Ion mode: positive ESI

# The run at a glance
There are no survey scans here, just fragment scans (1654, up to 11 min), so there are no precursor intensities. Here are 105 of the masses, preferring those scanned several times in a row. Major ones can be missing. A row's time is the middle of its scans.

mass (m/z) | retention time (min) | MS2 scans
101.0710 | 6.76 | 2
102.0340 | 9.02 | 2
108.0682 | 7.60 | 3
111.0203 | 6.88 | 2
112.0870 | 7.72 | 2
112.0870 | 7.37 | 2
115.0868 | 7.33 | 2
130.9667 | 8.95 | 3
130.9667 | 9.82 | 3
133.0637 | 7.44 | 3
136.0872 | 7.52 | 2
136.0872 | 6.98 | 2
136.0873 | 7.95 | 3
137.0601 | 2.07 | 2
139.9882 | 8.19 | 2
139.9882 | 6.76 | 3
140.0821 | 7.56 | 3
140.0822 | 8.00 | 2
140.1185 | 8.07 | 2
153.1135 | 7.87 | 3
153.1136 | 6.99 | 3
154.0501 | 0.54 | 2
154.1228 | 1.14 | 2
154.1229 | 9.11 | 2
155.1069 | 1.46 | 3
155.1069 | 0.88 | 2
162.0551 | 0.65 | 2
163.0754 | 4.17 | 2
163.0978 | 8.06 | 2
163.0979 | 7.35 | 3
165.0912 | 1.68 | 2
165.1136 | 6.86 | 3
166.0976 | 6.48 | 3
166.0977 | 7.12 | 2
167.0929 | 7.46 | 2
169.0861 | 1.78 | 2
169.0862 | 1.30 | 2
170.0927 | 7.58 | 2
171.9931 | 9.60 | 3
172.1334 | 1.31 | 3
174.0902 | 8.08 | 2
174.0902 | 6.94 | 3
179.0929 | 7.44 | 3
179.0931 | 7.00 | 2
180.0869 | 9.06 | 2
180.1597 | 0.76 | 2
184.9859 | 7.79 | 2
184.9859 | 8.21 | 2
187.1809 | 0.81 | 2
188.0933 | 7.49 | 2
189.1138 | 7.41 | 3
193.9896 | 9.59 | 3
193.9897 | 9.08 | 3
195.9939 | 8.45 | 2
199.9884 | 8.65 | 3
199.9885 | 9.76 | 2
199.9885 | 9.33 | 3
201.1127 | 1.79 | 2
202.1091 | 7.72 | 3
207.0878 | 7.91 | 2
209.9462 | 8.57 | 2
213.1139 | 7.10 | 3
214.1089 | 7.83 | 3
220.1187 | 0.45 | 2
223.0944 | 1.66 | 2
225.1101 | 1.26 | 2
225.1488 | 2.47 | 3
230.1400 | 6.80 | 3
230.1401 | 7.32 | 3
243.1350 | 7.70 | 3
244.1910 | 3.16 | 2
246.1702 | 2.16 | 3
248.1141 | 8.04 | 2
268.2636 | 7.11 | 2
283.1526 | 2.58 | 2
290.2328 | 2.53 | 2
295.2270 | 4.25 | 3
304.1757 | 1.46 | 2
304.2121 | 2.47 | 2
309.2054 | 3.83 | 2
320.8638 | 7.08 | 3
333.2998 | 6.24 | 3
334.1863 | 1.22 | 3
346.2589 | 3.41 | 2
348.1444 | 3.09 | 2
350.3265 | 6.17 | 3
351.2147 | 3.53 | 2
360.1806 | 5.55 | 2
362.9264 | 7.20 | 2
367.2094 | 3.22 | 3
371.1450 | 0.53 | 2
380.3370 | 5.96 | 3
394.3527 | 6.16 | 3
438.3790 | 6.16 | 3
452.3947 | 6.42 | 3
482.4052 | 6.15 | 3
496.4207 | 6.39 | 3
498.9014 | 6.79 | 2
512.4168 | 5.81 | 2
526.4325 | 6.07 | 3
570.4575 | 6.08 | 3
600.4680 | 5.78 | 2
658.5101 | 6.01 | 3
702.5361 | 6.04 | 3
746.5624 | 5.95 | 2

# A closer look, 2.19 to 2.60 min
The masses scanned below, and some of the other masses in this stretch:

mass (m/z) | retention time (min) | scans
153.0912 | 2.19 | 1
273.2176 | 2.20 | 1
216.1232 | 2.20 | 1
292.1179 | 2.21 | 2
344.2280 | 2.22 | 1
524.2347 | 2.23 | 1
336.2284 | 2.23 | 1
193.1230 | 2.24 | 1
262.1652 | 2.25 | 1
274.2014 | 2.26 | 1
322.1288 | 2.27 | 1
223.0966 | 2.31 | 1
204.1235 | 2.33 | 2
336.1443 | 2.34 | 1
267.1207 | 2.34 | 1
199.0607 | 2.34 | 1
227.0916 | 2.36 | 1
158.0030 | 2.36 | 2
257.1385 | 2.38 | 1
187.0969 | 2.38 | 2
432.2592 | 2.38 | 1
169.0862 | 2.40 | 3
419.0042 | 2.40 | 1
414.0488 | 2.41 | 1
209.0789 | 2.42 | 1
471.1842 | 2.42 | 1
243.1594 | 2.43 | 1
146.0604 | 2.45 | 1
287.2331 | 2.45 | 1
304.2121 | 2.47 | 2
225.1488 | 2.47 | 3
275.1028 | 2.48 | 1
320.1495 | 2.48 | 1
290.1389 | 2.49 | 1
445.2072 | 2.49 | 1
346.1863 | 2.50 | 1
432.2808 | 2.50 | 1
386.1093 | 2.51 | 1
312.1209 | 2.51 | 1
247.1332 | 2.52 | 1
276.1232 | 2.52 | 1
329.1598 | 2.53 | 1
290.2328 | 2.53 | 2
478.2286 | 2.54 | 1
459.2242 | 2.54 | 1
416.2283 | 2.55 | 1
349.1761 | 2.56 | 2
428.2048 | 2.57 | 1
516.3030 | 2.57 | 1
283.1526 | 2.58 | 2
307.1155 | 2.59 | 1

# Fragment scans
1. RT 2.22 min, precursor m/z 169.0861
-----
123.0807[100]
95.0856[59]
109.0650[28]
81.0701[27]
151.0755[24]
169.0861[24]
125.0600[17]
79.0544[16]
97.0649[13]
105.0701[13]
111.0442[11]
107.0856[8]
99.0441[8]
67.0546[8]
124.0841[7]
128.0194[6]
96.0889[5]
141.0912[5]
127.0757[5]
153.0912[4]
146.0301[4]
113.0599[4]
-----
The ion is C9H13O3+. Confidence 1.00.
Annotated peaks: 67.0546 C5H7+; 79.0544 C6H7+ (loss of C3H6O3); 81.0701 C6H9+ (loss of C3H4O3); 95.0856 C7H11+ (loss of C2H2O3); 97.0649 C6H9O+ (loss of C3H4O2); 99.0441 C5H7O2+ (loss of C4H6O); 105.0701 C8H9+ (loss of CH2O2 + H2O); 107.0856 C8H11+ (loss of CH2O3); 109.0650 C7H9O+ (loss of C2H4O2); 111.0442 C6H7O2+ (loss of C3H6O); 123.0807 C8H11O+ (loss of CH2O2); 125.0600 C7H9O2+ (loss of C2H4O); 127.0757 C7H11O2+ (loss of C2H2O); 141.0912 C8H13O2+ (loss of CO); 151.0755 C9H11O2+ (loss of H2O); 169.0861 precursor

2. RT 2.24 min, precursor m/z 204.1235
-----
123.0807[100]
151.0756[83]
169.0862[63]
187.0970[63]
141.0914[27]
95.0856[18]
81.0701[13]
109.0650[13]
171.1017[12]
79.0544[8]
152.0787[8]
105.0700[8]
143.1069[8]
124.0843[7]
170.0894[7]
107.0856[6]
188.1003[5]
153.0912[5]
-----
C9H18NO4+; most likely C9H14O4 as [M+NH4]+. No structure assigned. Confidence 0.98.
Annotated peaks: 79.0544 C6H7+; 81.0701 C6H9+; 95.0856 C7H11+; 105.0700 C8H9+; 107.0856 C8H11+; 109.0650 C7H9O+; 123.0807 C8H11O+; 141.0914 C8H13O2+ (loss of CH5NO2); 143.1069 C8H15O2+ (loss of CH3NO2); 151.0756 C9H11O2+ (loss of 2 H2O + NH3); 169.0862 C9H13O3+ (loss of H2O + NH3); 187.0970 C9H15O4+ (loss of NH3)

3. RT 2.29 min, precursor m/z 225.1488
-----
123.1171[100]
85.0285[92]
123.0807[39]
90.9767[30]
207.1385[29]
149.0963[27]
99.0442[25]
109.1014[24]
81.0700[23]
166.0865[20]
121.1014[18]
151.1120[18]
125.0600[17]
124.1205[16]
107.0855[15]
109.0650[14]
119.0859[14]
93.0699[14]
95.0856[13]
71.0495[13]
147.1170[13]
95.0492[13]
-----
The ion is C13H21O3+. Confidence 1.00.
Annotated peaks: 71.0495 C4H7O+; 81.0700 C6H9+; 85.0285 C4H5O2+; 93.0699 C7H9+; 95.0492 C6H7O+; 95.0856 C7H11+; 99.0442 C5H7O2+; 107.0855 C8H11+; 109.0650 C7H9O+; 109.1014 C8H13+; 119.0859 C9H11+; 121.1014 C9H13+; 123.0807 C8H11O+; 123.1171 C9H15+; 125.0600 C7H9O2+; 147.1170 C11H15+ (loss of C2H6O3); 149.0963 C10H13O+ (loss of C3H8O2); 151.1120 C10H15O+ (loss of C3H6O2); 207.1385 C13H19O2+ (loss of H2O)

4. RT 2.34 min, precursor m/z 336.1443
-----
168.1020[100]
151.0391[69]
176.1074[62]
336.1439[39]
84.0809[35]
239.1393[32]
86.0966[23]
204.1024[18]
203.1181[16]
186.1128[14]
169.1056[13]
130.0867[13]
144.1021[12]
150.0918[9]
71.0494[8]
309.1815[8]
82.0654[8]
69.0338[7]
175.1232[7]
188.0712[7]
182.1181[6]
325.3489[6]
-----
C17H22NO6+; most likely C17H21NO6 as [M+H]+. No structure assigned. Confidence 0.92.
Ranked candidates for C17H21NO6 [M+H]+: 0.13 COc1cc(C(=O)OC2CC3CCC(C2C(=O)O)N3C)ccc1O (in silico); 0.87 none of these
Annotated peaks: 69.0338 C4H5O+; 71.0494 C4H7O+; 82.0654 C5H8N+; 84.0809 C5H10N+; 86.0966 C5H12N+; 130.0867 C6H12NO2+; 144.1021 C7H14NO2+; 150.0918 C9H12NO+; 151.0391 C8H7O3+; 168.1020 C9H14NO2+; 176.1074 C11H14NO+; 182.1181 C10H16NO2+; 186.1128 C9H16NO3+; 188.0712 C11H10NO2+; 204.1024 C12H14NO2+; 336.1439 precursor

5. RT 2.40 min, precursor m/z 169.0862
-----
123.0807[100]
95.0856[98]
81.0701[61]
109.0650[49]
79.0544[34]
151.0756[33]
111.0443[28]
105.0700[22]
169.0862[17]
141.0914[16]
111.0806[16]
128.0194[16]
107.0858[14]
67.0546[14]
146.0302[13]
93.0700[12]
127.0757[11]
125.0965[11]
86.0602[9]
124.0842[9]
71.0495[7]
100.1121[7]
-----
Appears at about the same time as scan 2, and the two masses fit one molecule, C9H14O4, as [M+NH4]+ there and [M+H-H2O]+ here. That would make the ion C9H13O3+.
Annotated peaks: 67.0546 C5H7+; 71.0495 C4H7O+ (loss of C5H6O2); 79.0544 C6H7+ (loss of C3H6O3); 81.0701 C6H9+ (loss of C3H4O3); 93.0700 C7H9+ (loss of C2H4O3); 95.0856 C7H11+ (loss of C2H2O3); 105.0700 C8H9+ (loss of CH2O2 + H2O); 107.0858 C8H11+ (loss of CH2O3); 109.0650 C7H9O+ (loss of C2H4O2); 111.0443 C6H7O2+ (loss of C3H6O); 111.0806 C7H11O+ (loss of C2H2O2); 123.0807 C8H11O+ (loss of CH2O2); 125.0965 C8H13O+ (loss of CO2); 127.0757 C7H11O2+ (loss of C2H2O); 141.0914 C8H13O2+ (loss of CO); 151.0756 C9H11O2+ (loss of H2O); 169.0862 precursor

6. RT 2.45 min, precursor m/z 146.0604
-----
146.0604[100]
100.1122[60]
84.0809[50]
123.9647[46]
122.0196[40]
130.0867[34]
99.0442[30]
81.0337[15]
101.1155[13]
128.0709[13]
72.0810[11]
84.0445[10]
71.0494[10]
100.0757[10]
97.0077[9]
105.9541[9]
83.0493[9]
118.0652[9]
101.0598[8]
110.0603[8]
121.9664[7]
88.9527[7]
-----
Ion formula probably C9H8NO+. Some main peaks are unassigned, so the spectrum may be mixed.

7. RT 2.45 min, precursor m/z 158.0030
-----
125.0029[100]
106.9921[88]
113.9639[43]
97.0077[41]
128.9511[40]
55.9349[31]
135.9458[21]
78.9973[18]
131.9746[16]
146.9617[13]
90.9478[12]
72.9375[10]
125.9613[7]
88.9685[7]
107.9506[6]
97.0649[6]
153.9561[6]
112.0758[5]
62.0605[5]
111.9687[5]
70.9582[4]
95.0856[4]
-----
Likely iron adduct ion: FeC5H10O2+. A better scan would help confirm this. Confidence 0.95.

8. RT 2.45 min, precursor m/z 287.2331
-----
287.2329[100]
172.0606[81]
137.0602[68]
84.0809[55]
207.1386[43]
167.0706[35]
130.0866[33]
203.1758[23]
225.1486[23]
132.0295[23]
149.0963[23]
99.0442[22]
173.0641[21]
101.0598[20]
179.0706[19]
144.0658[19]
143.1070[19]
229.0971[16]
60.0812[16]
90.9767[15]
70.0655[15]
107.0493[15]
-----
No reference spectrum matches. No confident formula. Small ions: 144.0658 C6H10NO3+, 143.1070 C8H15O2+, 130.0866 C6H12NO2+, 101.0598 C5H9O2+, 99.0442 C5H7O2+, 84.0809 C5H10N+, 70.0655 C4H8N+, 60.0812 C3H10N+. Commonly read as 84.0809 (lysine or pipecolate immonium), 70.0655 (proline immonium), though other structures fit.

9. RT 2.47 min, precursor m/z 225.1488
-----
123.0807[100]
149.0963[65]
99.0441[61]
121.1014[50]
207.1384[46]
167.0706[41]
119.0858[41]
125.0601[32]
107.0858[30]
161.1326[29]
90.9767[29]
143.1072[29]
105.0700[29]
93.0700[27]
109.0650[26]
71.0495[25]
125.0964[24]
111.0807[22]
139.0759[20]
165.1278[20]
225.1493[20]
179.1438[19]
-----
Formula only (level 4): ion C13H21O3+; adduct uncertain.
Annotated peaks: 71.0495 C4H7O+; 93.0700 C7H9+; 99.0441 C5H7O2+; 105.0700 C8H9+; 107.0858 C8H11+; 109.0650 C7H9O+; 111.0807 C7H11O+; 119.0858 C9H11+; 121.1014 C9H13+; 123.0807 C8H11O+; 125.0601 C7H9O2+; 125.0964 C8H13O+; 139.0759 C8H11O2+ (loss of C5H10O); 143.1072 C8H15O2+ (loss of C5H6O); 149.0963 C10H13O+ (loss of C3H8O2); 161.1326 C12H17+ (loss of CH2O2 + H2O); 165.1278 C11H17O+ (loss of C2H4O2); 167.0706 C9H11O3+ (loss of C4H10); 179.1438 C12H19O+ (loss of CH2O2); 207.1384 C13H19O2+ (loss of H2O); 225.1493 precursor

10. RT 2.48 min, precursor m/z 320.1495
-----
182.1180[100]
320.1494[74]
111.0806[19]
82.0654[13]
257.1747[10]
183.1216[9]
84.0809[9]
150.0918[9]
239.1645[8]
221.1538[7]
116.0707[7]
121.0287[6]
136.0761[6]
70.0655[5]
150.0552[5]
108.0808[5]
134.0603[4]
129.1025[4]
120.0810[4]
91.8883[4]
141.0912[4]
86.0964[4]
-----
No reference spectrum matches. Formula candidates: C17H22NO5+ 0.61. Assuming C17H22NO5+: peaks explained: 221.1538 C14H21O2+, 182.1180 C10H16NO2+, 150.0918 C9H12NO+, 150.0552 C8H8NO2+, 136.0761 C8H10NO+, 134.0603 C8H8NO+, 121.0287 C7H5O2+, 116.0707 C5H10NO2+, 111.0806 C7H11O+, 108.0808 C7H10N+, 84.0809 C5H10N+, 82.0654 C5H8N+, 70.0655 C4H8N+.

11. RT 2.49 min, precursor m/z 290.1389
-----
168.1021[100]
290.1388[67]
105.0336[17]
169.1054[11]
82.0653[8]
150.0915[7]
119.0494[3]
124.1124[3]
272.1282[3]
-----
Benzoylecgonine, C16H19NO4, [M+H]+, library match (level 2). SMILES C(=O)(O)C1C(OC(=O)c2ccccc2)CC2CCC1N2C.
Annotated peaks: 82.0653 C5H8N+; 105.0336 C7H5O+ benzoyl; 119.0494 C8H7O+; 124.1124 C8H14N+; 150.0915 C9H12NO+; 168.1021 C9H14NO2+; 272.1282 C16H18NO3+ (loss of H2O); 290.1388 precursor

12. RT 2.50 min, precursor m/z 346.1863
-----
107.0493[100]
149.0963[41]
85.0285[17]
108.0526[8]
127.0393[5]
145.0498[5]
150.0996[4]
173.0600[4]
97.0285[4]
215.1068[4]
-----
[M+NH4]+ of C16H24O7; probably Rhododendrin, CC(CCc1ccc(O)cc1)OC1OC(CO)C(O)C(O)C1O or a near isomer. Confidence 0.70. Likely class: Fatty Acyls.
Annotated peaks: 85.0285 C4H5O2+; 107.0493 C7H7O+; 127.0393 C6H7O3+; 145.0498 C6H9O4+; 149.0963 C10H13O+; 173.0600 C11H9O2+

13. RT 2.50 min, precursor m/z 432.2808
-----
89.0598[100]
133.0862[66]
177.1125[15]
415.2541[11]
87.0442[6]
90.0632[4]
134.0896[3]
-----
Likely Nonaethylene glycol, OCCOCCOCCOCCOCCOCCOCCOCCOCCO (C18H38O10, [M+NH4]+). Confidence 0.88. Likely class: Organooxygen compounds.
Ranked candidates for C18H38O10 [M+NH4]+: 0.88 Nonaethylene glycol, OCCOCCOCCOCCOCCOCCOCCOCCOCCO; 0.12 none of these
Annotated peaks: 87.0442 C4H7O2+; 89.0598 C4H9O2+; 133.0862 C6H13O3+; 177.1125 C8H17O4+; 415.2541 C18H39O10+ (loss of NH3)

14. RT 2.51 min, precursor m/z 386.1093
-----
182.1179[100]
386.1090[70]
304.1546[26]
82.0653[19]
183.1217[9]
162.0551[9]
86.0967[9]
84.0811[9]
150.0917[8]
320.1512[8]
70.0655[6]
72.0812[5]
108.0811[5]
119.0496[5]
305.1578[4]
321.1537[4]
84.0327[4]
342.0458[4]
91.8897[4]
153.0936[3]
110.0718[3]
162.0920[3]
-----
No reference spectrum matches. Formula candidates: C17H24NO5S2+ 0.75; C16H20NO10+ 0.09. If right, neutral C17H23NO5S2, [M+H]+. Assuming C17H24NO5S2+: peaks explained: 304.1546 C17H22NO4+, 182.1179 C10H16NO2+, 162.0551 C9H8NO2+, 150.0917 C9H12NO+, 119.0496 C8H7O+, 108.0811 C7H10N+, 86.0967 C5H12N+, 84.0811 C5H10N+, 82.0653 C5H8N+, 72.0812 C4H10N+, 70.0655 C4H8N+.

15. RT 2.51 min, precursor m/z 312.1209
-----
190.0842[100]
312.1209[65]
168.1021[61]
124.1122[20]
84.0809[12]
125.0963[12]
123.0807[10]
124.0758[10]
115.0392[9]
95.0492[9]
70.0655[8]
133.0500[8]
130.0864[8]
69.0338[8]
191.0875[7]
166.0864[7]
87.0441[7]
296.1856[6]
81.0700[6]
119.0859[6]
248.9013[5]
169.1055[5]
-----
Appears at about the same time as scan 11, and together they fit one molecule, C16H19NO4, as [M+H]+ there and [M+Na]+ here. Without that clue: [M+Na]+ of C16H19NO4; best candidate, uncertain: Norcocaine, COC(=O)C1C2CCC(CC1OC(=O)c1ccccc1)N2. Confidence 0.58.
Ranked candidates for C16H19NO4 [M+Na]+: 0.58 Norcocaine, COC(=O)C1C2CCC(CC1OC(=O)c1ccccc1)N2; 0.17 Benzoylecgonine, CN1C2CCC1C(C(=O)O)C(OC(=O)c1ccccc1)C2; 0.05 COC(=O)C1C2CCC(CC1C(=O)Oc1ccccc1)N2; 0.20 none of these
Annotated peaks: 69.0338 C4H5O+; 70.0655 C4H8N+; 81.0700 C6H9+; 84.0809 C5H10N+; 87.0441 C4H7O2+; 95.0492 C6H7O+; 115.0392 C5H7O3+; 119.0859 C9H11+; 123.0807 C8H11O+; 124.0758 C7H10NO+; 124.1122 C8H14N+; 125.0963 C8H13O+; 130.0864 C6H12NO2+; 133.0500 C5H9O4+; 166.0864 C9H12NO2+; 168.1021 C9H14NO2+; 190.0842 C9H13NNaO2+; 312.1209 precursor

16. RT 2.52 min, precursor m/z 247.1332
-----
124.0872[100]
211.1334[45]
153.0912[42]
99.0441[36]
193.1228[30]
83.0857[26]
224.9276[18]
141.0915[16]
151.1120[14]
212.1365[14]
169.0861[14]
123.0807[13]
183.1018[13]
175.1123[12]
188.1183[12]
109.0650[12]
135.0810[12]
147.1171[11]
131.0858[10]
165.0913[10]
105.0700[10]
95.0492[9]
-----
The ion is C15H19O3+. Confidence 0.99.
Annotated peaks: 83.0857 C6H11+; 95.0492 C6H7O+; 99.0441 C5H7O2+; 105.0700 C8H9+; 109.0650 C7H9O+; 123.0807 C8H11O+; 131.0858 C10H11+; 135.0810 C9H11O+; 141.0915 C8H13O2+; 147.1171 C11H15+; 151.1120 C10H15O+ (loss of C5H4O2); 153.0912 C9H13O2+ (loss of C6H6O); 165.0913 C10H13O2+ (loss of C5H6O); 169.0861 C9H13O3+ (loss of C6H6); 175.1123 C12H15O+ (loss of C3H4O2); 183.1018 C10H15O3+ (loss of C5H4); 193.1228 C12H17O2+ (loss of C3H2O)

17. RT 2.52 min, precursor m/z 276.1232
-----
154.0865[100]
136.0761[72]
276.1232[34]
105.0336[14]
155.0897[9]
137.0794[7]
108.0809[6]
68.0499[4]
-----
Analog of Norcocaine (COC(=O)C1C2CCC(CC1OC(=O)c1ccccc1)N2); mass difference -14.0157, -CH2. Formula C15H17NO4, [M+H]+. Suggests one CH2 fewer (demethylated form or lower homolog).
Annotated peaks: 68.0499 C4H6N+; 105.0336 C7H5O+; 108.0809 C7H10N+; 136.0761 C8H10NO+; 154.0865 C8H12NO2+; 276.1232 precursor

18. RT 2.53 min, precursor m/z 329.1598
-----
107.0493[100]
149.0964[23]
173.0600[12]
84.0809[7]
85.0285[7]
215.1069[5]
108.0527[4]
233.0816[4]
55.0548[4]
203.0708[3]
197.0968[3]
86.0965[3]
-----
Elutes with scan 12, and the two masses fit one molecule, C16H24O7, as [M+NH4]+ there and [M+H]+ here. So this ion is probably C16H25O7+.
Ranked candidates for C16H24O7 [M+H]+: 0.47 Rhododendrin, CC(CCc1ccc(O)cc1)OC1OC(CO)C(O)C(O)C1O; 0.10 CC(O)CCc1ccc(OC2OC(CO)C(O)C(O)C2O)cc1; 0.43 none of these
Annotated peaks: 85.0285 C4H5O2+; 107.0493 C7H7O+; 149.0964 C10H13O+; 173.0600 C11H9O2+; 215.1069 C14H15O2+; 233.0816 C13H13O4+

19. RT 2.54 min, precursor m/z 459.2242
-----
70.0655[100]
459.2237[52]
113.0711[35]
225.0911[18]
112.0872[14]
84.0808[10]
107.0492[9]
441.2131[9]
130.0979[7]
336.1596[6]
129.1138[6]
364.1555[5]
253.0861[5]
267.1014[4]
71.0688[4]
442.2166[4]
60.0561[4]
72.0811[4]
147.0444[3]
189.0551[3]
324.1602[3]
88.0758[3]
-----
Ion formula probably C23H31N4O6+. A better scan would help confirm this. Confidence 0.70.
Annotated peaks: 70.0655 C4H8N+; 84.0808 C5H10N+; 107.0492 C7H7O+; 112.0872 C5H10N3+; 113.0711 C5H9N2O+; 129.1138 C5H13N4+; 130.0979 C5H12N3O+; 225.0911 C15H13O2+; 253.0861 C16H13O3+; 267.1014 C17H15O3+; 336.1596 C21H22NO3+; 364.1555 C22H22NO4+; 441.2131 C23H29N4O5+ (loss of H2O); 459.2237 precursor

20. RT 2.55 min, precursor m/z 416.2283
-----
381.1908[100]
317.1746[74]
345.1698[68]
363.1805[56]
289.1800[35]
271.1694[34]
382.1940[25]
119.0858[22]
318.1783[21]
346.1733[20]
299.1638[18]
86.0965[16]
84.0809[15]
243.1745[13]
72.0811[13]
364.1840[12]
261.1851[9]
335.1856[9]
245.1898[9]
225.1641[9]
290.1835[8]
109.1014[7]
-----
C20H34NO8+; most likely C20H30O8 as [M+NH4]+. No structure assigned. Confidence 0.97. Likely class: Carboxylic acids and derivatives.
Annotated peaks: 109.1014 C8H13+; 119.0858 C9H11+; 225.1641 C17H21+; 243.1745 C17H23O+; 245.1898 C17H25O+; 261.1851 C17H25O2+; 271.1694 C18H23O2+; 289.1800 C18H25O3+; 299.1638 C19H23O3+; 317.1746 C19H25O4+; 335.1856 C19H27O5+; 345.1698 C20H25O5+; 363.1805 C20H27O6+ (loss of 2 H2O + NH3); 381.1908 C20H29O7+ (loss of H2O + NH3)

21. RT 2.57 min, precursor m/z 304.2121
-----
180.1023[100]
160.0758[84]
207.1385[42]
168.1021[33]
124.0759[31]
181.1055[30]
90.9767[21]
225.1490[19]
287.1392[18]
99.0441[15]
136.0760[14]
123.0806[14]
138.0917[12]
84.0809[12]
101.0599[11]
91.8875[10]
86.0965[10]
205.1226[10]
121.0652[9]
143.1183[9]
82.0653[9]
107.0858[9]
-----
Ion formula probably C15H30NO5+. A better scan would help confirm this. Confidence 0.80.
Annotated peaks: 99.0441 C5H7O2+; 101.0599 C5H9O2+; 107.0858 C8H11+; 121.0652 C8H9O+; 123.0806 C8H11O+; 160.0758 C10H10NO+; 205.1226 C13H17O2+; 207.1385 C13H19O2+; 225.1490 C13H21O3+

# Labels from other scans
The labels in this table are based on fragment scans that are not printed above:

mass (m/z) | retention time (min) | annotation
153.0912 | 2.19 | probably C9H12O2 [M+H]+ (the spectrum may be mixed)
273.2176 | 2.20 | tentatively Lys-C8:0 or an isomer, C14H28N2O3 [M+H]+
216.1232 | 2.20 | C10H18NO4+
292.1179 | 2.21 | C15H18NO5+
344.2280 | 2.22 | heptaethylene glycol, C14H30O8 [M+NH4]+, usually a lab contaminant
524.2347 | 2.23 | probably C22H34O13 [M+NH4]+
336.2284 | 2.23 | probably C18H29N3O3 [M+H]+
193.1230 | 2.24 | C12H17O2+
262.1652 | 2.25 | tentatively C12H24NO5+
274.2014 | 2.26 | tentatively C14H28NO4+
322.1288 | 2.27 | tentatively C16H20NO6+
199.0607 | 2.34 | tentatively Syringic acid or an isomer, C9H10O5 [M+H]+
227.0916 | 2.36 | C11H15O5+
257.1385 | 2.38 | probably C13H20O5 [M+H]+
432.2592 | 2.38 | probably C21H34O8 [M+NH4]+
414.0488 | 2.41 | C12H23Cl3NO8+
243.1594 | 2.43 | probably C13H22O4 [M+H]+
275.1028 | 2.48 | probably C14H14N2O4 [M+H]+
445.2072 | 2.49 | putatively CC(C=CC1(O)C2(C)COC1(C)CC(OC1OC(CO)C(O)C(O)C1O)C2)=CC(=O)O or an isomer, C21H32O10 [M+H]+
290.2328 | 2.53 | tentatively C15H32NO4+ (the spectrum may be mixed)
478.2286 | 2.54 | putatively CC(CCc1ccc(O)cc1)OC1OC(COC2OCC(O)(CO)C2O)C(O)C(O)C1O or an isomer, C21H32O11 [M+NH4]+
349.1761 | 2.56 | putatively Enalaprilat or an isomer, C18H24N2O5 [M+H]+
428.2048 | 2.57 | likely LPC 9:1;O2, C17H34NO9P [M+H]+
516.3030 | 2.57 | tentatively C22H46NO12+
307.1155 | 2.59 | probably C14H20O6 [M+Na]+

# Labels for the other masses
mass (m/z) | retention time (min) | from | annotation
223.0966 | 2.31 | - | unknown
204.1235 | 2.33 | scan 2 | probably C9H14O4 [M+NH4]+
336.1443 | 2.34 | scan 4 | probably C17H21NO6 [M+H]+
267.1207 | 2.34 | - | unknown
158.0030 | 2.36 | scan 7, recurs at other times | probably an iron adduct ion (perhaps background, or a peak's tail)
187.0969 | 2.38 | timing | probably [M+H]+ of the molecule that gives 204.1235 (C9H14O4)
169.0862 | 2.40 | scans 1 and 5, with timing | probably [M+H-H2O]+ of the molecule that gives 204.1235 (C9H14O4)
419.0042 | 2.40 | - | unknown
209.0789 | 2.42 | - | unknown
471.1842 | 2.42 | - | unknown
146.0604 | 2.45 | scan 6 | tentatively C9H8NO+ (the spectrum may be mixed)
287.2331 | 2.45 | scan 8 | unknown
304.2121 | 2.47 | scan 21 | tentatively C15H30NO5+
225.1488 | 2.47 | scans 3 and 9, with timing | probably [M+H-H2O]+ of the molecule that gives 243.1594 (C13H22O4)
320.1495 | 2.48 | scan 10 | unknown
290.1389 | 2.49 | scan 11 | putatively Benzoylecgonine, C16H19NO4 [M+H]+
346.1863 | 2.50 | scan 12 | likely Rhododendrin or an isomer, C16H24O7 [M+NH4]+
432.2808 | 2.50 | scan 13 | likely Nonaethylene glycol, C18H38O10 [M+NH4]+, usually a lab contaminant
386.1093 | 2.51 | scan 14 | unknown
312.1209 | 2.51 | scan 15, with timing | tentatively Norcocaine, C16H19NO4 [M+Na]+, though it may just be [M+Na]+ of the molecule that gives 290.1389 (putatively Benzoylecgonine)
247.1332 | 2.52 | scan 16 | C15H19O3+
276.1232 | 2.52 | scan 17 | probably C15H17NO4 [M+H]+
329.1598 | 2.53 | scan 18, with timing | probably [M+H]+ of the molecule that gives 346.1863 (likely Rhododendrin or an isomer)
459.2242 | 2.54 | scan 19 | tentatively C23H31N4O6+
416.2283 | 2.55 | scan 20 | probably C20H30O8 [M+NH4]+
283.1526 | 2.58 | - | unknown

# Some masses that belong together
- At 2.33 min, 3 masses probably come from one molecule, C9H14O4: 204.1235 [M+NH4]+, 187.0969 [M+H]+ and 169.0862 [M+H-H2O]+.
- At 2.43 min, 2 masses probably come from one molecule, C13H22O4: 243.1594 [M+H]+ and 225.1488 [M+H-H2O]+.
- At 2.50 min, 2 masses probably come from one molecule, likely Rhododendrin or an isomer (C16H24O7): 346.1863 [M+NH4]+ and 329.1598 [M+H]+.